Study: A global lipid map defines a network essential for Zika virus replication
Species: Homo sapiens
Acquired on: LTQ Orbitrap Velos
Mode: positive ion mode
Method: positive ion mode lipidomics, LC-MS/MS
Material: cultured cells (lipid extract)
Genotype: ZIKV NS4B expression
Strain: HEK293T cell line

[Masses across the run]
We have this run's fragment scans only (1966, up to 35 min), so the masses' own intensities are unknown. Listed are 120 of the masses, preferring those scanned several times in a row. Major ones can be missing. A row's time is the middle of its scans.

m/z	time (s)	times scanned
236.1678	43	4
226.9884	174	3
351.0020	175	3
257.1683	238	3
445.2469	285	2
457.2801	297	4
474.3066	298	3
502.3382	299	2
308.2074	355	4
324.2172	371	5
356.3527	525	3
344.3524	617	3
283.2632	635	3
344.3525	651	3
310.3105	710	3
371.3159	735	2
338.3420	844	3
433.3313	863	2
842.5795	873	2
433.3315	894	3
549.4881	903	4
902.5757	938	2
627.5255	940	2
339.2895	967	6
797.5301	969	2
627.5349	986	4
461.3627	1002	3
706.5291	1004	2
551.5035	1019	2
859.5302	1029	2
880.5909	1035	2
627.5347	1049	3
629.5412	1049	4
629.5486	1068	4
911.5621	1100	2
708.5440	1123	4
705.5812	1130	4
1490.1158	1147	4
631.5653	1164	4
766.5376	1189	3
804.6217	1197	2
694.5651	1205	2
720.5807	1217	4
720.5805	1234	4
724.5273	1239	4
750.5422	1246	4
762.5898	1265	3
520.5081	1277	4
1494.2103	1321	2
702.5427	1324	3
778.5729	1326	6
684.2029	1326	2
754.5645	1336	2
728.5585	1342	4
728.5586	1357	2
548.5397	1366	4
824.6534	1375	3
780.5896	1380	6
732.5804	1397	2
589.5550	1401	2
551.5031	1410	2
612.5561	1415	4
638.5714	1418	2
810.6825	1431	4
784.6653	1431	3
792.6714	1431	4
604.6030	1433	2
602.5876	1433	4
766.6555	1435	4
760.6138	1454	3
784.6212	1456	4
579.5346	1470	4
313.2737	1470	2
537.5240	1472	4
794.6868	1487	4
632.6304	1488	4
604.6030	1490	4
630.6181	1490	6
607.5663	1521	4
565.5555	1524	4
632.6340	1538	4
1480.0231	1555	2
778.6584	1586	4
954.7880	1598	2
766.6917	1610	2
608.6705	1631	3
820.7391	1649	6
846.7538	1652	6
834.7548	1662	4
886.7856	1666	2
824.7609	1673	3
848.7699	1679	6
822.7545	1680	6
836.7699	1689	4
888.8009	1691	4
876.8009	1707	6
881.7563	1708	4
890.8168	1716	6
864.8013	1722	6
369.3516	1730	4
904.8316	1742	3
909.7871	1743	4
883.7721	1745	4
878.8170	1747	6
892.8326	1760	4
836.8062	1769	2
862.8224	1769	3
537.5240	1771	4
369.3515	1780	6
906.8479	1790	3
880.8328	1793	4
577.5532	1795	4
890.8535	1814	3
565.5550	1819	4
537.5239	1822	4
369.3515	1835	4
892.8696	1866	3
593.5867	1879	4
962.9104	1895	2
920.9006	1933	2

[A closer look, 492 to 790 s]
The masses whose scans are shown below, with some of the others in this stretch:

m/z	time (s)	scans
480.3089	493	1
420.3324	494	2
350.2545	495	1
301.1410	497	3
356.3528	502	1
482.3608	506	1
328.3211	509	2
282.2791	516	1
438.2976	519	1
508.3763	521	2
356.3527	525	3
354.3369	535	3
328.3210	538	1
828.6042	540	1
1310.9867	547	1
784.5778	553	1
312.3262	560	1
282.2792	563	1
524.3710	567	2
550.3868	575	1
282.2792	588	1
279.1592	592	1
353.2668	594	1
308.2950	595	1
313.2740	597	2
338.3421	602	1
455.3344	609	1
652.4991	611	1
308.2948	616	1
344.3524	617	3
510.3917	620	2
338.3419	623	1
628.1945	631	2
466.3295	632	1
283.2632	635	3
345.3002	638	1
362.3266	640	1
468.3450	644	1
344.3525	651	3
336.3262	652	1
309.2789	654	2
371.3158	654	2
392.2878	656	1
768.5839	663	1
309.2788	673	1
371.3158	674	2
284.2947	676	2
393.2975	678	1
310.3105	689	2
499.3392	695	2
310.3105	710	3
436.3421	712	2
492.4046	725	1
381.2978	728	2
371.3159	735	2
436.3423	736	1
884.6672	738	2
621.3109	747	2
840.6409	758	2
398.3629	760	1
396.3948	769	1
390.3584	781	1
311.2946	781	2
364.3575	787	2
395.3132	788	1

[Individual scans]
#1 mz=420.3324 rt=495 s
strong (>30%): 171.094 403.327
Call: Tentative composition C22H46NO6+. This scan alone may not settle the call.

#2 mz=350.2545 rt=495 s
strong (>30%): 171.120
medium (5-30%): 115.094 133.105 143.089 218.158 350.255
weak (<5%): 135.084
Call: Ranked ion formulas (unconfirmed): C18H40NOS2+, score 0.17. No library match.

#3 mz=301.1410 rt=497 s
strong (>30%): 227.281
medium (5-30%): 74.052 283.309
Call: Composition C16H22NaO4+; not identified further. Another ion of the same compound would help confirm this. Much of the strong signal is not assigned to this ion.

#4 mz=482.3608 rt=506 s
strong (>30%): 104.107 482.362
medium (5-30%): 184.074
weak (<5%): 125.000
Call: Probably LPC O-16:0, C24H52NO6P, as [M+H]+. (p = 0.84).
Peaks:
  482.362: precursor
  184.074: C5H15NO4P+
  125.000: C2H6O4P+
  104.107: C5H14NO+

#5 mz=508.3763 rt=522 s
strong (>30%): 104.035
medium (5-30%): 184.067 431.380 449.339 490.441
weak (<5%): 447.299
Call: Tentative composition C26H55NO6P+. (p = 0.61).
Peaks:
  449.339: C24H50O5P+ loss of C2H5NO
  104.035: C3H6NO3+

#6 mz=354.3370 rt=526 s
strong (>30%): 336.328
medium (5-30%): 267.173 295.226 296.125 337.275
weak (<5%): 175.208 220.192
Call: Composition C22H44NO2+; not identified further. (p = 0.96).
Peaks:
  336.328: C22H42NO+ loss of H2O

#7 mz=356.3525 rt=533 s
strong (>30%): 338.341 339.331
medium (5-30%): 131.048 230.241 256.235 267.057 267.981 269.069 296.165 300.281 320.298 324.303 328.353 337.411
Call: Composition C22H46NO2+; not identified further. (p = 0.97).
Possible structures for C22H45NO2 [M+H]+ (probability):
  0.10 Arachidoyl Ethanolamide, CCCCCCCCCCCCCCCCCCCC(=O)NCCO
  0.90 none of these
Peaks:
  338.341: C22H44NO+ loss of H2O

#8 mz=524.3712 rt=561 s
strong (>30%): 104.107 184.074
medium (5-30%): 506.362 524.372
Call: [M+H]+ of LPC 18:0, C26H54NO7P (rule-based lipid annotation).
Peaks:
  524.372: precursor
  506.362: C26H53NO6P+ loss of H2O
  184.074: C5H15NO4P+
  104.107: C5H14NO+

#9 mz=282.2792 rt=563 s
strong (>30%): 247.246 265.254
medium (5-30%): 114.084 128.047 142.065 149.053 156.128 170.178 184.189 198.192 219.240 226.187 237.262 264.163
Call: Composition C18H36NO+; not identified further.

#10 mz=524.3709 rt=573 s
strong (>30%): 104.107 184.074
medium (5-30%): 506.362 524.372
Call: Lipid: LPC 18:0 (C26H54NO7P, [M+H]+).
Peaks:
  524.372: precursor
  506.362: C26H53NO6P+ loss of H2O
  184.074: C5H15NO4P+
  104.107: C5H14NO+

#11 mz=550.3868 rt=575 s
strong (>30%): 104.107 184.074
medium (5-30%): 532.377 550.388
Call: Fragments are those of a lysophosphatidylcholine. Mass fits LPC 20:1, C28H56NO7P, as [M+H]+.
Peaks:
  550.388: precursor
  532.377: C28H55NO6P+ loss of H2O
  184.074: C5H15NO4P+
  104.107: C5H14NO+

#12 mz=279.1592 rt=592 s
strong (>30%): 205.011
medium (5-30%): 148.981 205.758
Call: Composition C16H23O4+; not identified further. This scan alone may not settle the call. Much of the strong signal is not assigned to this ion.

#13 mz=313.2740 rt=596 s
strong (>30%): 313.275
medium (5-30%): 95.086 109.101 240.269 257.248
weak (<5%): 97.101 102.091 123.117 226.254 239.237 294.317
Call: Tentatively the lipid MG 16:0 (C19H38O4, [M+H-H2O]+). (p = 0.70).
Peaks:
  313.275: precursor
  257.248: C16H33O2+ loss of C3H4O
  239.237: C16H31O+ loss of C3H6O2
  123.117: C9H15+
  109.101: C8H13+
  97.101: C7H13+
  95.086: C7H11+

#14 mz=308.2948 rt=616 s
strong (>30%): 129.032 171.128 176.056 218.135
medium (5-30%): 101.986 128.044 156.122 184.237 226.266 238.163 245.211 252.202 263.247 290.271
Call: Tentative composition C20H38NO+. This scan alone may not settle the call. Much of the strong signal is not assigned to this ion.

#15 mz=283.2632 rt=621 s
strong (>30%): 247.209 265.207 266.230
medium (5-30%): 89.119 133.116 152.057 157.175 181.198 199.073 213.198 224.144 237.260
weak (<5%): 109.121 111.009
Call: Tentative composition C18H35O2+. Much of the strong signal is not assigned to this ion.

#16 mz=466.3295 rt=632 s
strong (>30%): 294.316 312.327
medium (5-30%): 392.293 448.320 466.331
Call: C23H49NO6P+; most likely C23H48NO6P as [M+H]+. No structure assigned. (p = 0.98). Class: Glycerophospholipids.
Peaks:
  466.331: precursor
  448.320: C23H47NO5P+ loss of H2O
  392.293: C20H43NO4P+ loss of C3H6O2
  312.327: C20H42NO+
  294.316: C20H40N+

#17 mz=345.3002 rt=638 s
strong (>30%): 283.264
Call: [M+H]+ of C20H40O4; a weak lead is 2-(2-hydroxyethoxy)ethyl hexadecanoate, CCCCCCCCCCCCCCCC(=O)OCCOCCO or something close to it. (p = 0.52). Class: Fatty Acyls.
Peaks:
  283.264: C18H35O2+ loss of C2H6O2

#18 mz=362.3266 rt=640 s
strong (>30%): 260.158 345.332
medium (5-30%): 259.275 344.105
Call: Tentative composition C20H44NO4+. Another ion of the same compound would help confirm this. Much of the strong signal is not assigned to this ion.

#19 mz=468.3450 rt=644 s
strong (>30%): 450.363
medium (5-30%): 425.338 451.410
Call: Tentative composition C23H51NO6P+. Much of the strong signal is not assigned to this ion.

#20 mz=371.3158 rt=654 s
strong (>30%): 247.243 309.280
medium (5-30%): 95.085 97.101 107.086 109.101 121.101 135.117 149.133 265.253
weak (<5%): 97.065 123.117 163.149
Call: C22H43O4+; most likely C22H42O4 as [M+H]+. No structure assigned. (p = 1.00). Class: Fatty Acyls.
Possible structures for C22H42O4 [M+H]+ (probability):
  0.48 2-(2-hydroxyethoxy)ethyl (Z)-octadec-9-enoate, CCCCCCCCC=CCCCCCCCC(=O)OCCOCCO
  0.52 none of these
Peaks:
  309.280: C20H37O2+ loss of C2H6O2
  265.253: C18H33O+
  163.149: C12H19+
  149.133: C11H17+
  135.117: C10H15+
  123.117: C9H15+
  121.101: C9H13+
  109.101: C8H13+
  107.086: C8H11+
  97.101: C7H13+
  97.065: C6H9O+
  95.085: C7H11+

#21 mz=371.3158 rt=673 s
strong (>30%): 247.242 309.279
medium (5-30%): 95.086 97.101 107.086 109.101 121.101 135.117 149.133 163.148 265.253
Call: C22H43O4+; most likely C22H42O4 as [M+H]+. No structure assigned. (p = 1.00). Class: Fatty Acyls.
Possible structures for C22H42O4 [M+H]+ (probability):
  0.48 2-(2-hydroxyethoxy)ethyl (Z)-octadec-9-enoate, CCCCCCCCC=CCCCCCCCC(=O)OCCOCCO
  0.52 none of these
Peaks:
  309.279: C20H37O2+ loss of C2H6O2
  265.253: C18H33O+
  163.148: C12H19+
  149.133: C11H17+
  135.117: C10H15+
  121.101: C9H13+
  109.101: C8H13+
  107.086: C8H11+
  97.101: C7H13+
  95.086: C7H11+

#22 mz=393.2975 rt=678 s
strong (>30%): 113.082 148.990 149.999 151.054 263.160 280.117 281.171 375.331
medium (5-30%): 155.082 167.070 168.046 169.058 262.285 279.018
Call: Elutes with scan 21, and the two masses fit one molecule, C22H42O4, as [M+H]+ there and [M+Na]+ here. So this ion is probably C22H42NaO4+.

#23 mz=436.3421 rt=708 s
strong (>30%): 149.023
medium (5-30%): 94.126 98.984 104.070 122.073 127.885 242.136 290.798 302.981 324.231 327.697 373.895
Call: Tentative composition C26H46NO4+. (p = 0.76). Class: Benzene and substituted derivatives.
Peaks:
  149.023: C8H5O3+
  104.070: C4H10NO2+

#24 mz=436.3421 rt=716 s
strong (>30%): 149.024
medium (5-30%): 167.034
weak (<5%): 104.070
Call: Composition C26H46NO4+; not identified further. (p = 0.94). Class: Benzene and substituted derivatives.
Possible structures for C26H42O4 [M+NH4]+ (probability):
  0.16 Dinonyl phthalate, CCCCCCCCCOC(=O)c1ccccc1C(=O)OCCCCCCCCC
  0.08 2-octadecoxycarbonylbenzoic acid, CCCCCCCCCCCCCCCCCCOC(=O)c1ccccc1C(=O)O
  0.06 2-(16-methylheptadecan-7-yloxycarbonyl)benzoic acid, CCCCCCC(CCCCCCCCC(C)C)OC(=O)c1ccccc1C(=O)O
  0.05 Octyl decyl phthalate, CCCCCCCCCCOC(=O)c1ccccc1C(=O)OCCCCCCCC
  0.04 2-(2-methylheptadecan-4-yloxycarbonyl)benzoic acid, CCCCCCCCCCCCCC(CC(C)C)OC(=O)c1ccccc1C(=O)O
  0.61 none of these
Peaks:
  167.034: C8H7O4+
  149.024: C8H5O3+

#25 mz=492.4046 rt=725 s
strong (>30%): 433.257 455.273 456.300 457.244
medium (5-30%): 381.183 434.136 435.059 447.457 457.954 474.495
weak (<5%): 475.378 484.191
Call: Tentative composition C30H54NO4+. Much of the strong signal is not assigned to this ion.

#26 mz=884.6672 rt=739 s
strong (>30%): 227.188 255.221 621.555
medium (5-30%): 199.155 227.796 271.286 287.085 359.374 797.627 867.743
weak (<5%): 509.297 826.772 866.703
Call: Composition C46H94NO14+; not identified further. This scan alone may not settle the call. (p = 0.94)

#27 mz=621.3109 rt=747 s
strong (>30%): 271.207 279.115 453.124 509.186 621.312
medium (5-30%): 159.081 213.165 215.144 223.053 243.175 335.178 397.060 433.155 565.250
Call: C33H51O7P2+; most likely C33H50O7P2 as [M+H]+. No structure assigned. (p = 0.96). Class: Benzene and substituted derivatives.
Peaks:
  621.312: precursor
  565.250: C29H43O7P2+ loss of C4H8
  509.186: C25H35O7P2+
  453.124: C21H27O7P2+
  433.155: C19H31O7P2+
  397.060: C17H19O7P2+
  335.178: C19H28O3P+
  279.115: C15H20O3P+
  271.207: C19H27O+
  243.175: C17H23O+
  223.053: C11H12O3P+
  215.144: C15H19O+
  213.165: C16H21+
  159.081: C11H11O+

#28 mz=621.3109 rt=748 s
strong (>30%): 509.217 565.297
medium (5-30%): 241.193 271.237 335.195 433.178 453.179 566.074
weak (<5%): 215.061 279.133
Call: Composition C33H51O7P2+; not identified further. This scan alone may not settle the call. Much of the strong signal is not assigned to this ion.

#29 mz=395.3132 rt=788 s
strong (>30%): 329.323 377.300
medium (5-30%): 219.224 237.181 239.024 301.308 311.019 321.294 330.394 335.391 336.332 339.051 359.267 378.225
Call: Tentative composition C22H44NaO4+. Another ion of the same compound would help confirm this.

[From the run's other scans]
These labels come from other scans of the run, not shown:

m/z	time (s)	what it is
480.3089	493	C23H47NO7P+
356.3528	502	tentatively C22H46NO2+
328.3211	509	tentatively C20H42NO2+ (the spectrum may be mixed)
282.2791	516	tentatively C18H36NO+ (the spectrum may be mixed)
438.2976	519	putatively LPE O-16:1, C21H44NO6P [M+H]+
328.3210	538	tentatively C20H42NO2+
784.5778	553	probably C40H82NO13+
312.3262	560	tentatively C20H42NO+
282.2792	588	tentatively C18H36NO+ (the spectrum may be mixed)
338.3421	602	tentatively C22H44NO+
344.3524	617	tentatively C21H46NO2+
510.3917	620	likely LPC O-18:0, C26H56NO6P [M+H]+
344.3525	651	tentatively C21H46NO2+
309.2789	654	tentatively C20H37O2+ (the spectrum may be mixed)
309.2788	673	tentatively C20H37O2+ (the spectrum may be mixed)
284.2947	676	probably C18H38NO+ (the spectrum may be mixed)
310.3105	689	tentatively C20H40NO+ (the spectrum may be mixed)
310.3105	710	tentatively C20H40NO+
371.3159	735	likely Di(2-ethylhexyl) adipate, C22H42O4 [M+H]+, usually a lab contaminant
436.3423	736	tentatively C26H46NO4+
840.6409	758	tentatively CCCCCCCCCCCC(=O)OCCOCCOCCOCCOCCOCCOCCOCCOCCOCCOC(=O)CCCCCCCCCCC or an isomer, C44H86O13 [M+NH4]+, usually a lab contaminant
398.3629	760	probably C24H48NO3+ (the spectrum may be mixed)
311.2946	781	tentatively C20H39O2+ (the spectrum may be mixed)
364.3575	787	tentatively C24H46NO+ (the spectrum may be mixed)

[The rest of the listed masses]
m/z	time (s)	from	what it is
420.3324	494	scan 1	tentatively C22H46NO6+
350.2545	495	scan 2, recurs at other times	unknown (perhaps background, or a peak's tail)
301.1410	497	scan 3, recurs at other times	probably C16H22NaO4+ (the spectrum may be mixed) (perhaps background, or a peak's tail)
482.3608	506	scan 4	likely LPC O-16:0, C24H52NO6P [M+H]+
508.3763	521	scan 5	tentatively C26H55NO6P+
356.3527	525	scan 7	C22H46NO2+
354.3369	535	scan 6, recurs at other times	C22H44NO2+ (perhaps background, or a peak's tail)
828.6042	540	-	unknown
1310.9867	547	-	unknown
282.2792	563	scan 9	probably C18H36NO+
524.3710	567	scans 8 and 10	LPC 18:0, C26H54NO7P [M+H]+
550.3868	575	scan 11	LPC 20:1, C28H56NO7P [M+H]+
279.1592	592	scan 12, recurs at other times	probably C16H23O4+ (the spectrum may be mixed) (perhaps background, or a peak's tail)
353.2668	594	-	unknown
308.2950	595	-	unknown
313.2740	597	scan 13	tentatively MG 16:0, C19H38O4 [M+H-H2O]+
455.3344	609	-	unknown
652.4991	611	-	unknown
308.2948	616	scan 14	tentatively C20H38NO+ (the spectrum may be mixed)
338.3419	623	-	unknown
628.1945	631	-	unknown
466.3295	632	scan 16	probably C23H48NO6P [M+H]+
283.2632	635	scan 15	tentatively C18H35O2+ (the spectrum may be mixed)
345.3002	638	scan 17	tentatively 2-(2-hydroxyethoxy)ethyl hexadecanoate or an isomer, C20H40O4 [M+H]+, usually a lab contaminant
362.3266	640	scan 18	tentatively C20H44NO4+ (the spectrum may be mixed)
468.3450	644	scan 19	tentatively C23H51NO6P+ (the spectrum may be mixed)
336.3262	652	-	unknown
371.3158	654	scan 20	probably C22H42O4 [M+H]+
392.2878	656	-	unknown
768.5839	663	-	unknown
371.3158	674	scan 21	probably C22H42O4 [M+H]+
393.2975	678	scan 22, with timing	probably [M+Na]+ of the molecule that gives 371.3158 (C22H42O4)
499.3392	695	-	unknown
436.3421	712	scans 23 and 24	tentatively C26H46NO4+
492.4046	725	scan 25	tentatively C30H54NO4+ (the spectrum may be mixed)
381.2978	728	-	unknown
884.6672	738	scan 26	probably C46H94NO14+
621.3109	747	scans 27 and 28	probably C33H50O7P2 [M+H]+
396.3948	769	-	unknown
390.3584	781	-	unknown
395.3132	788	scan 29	tentatively C22H44NaO4+

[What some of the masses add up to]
- At 674 s, 2 masses probably come from one molecule, C22H42O4: 371.3158 [M+H]+ and 393.2975 [M+Na]+.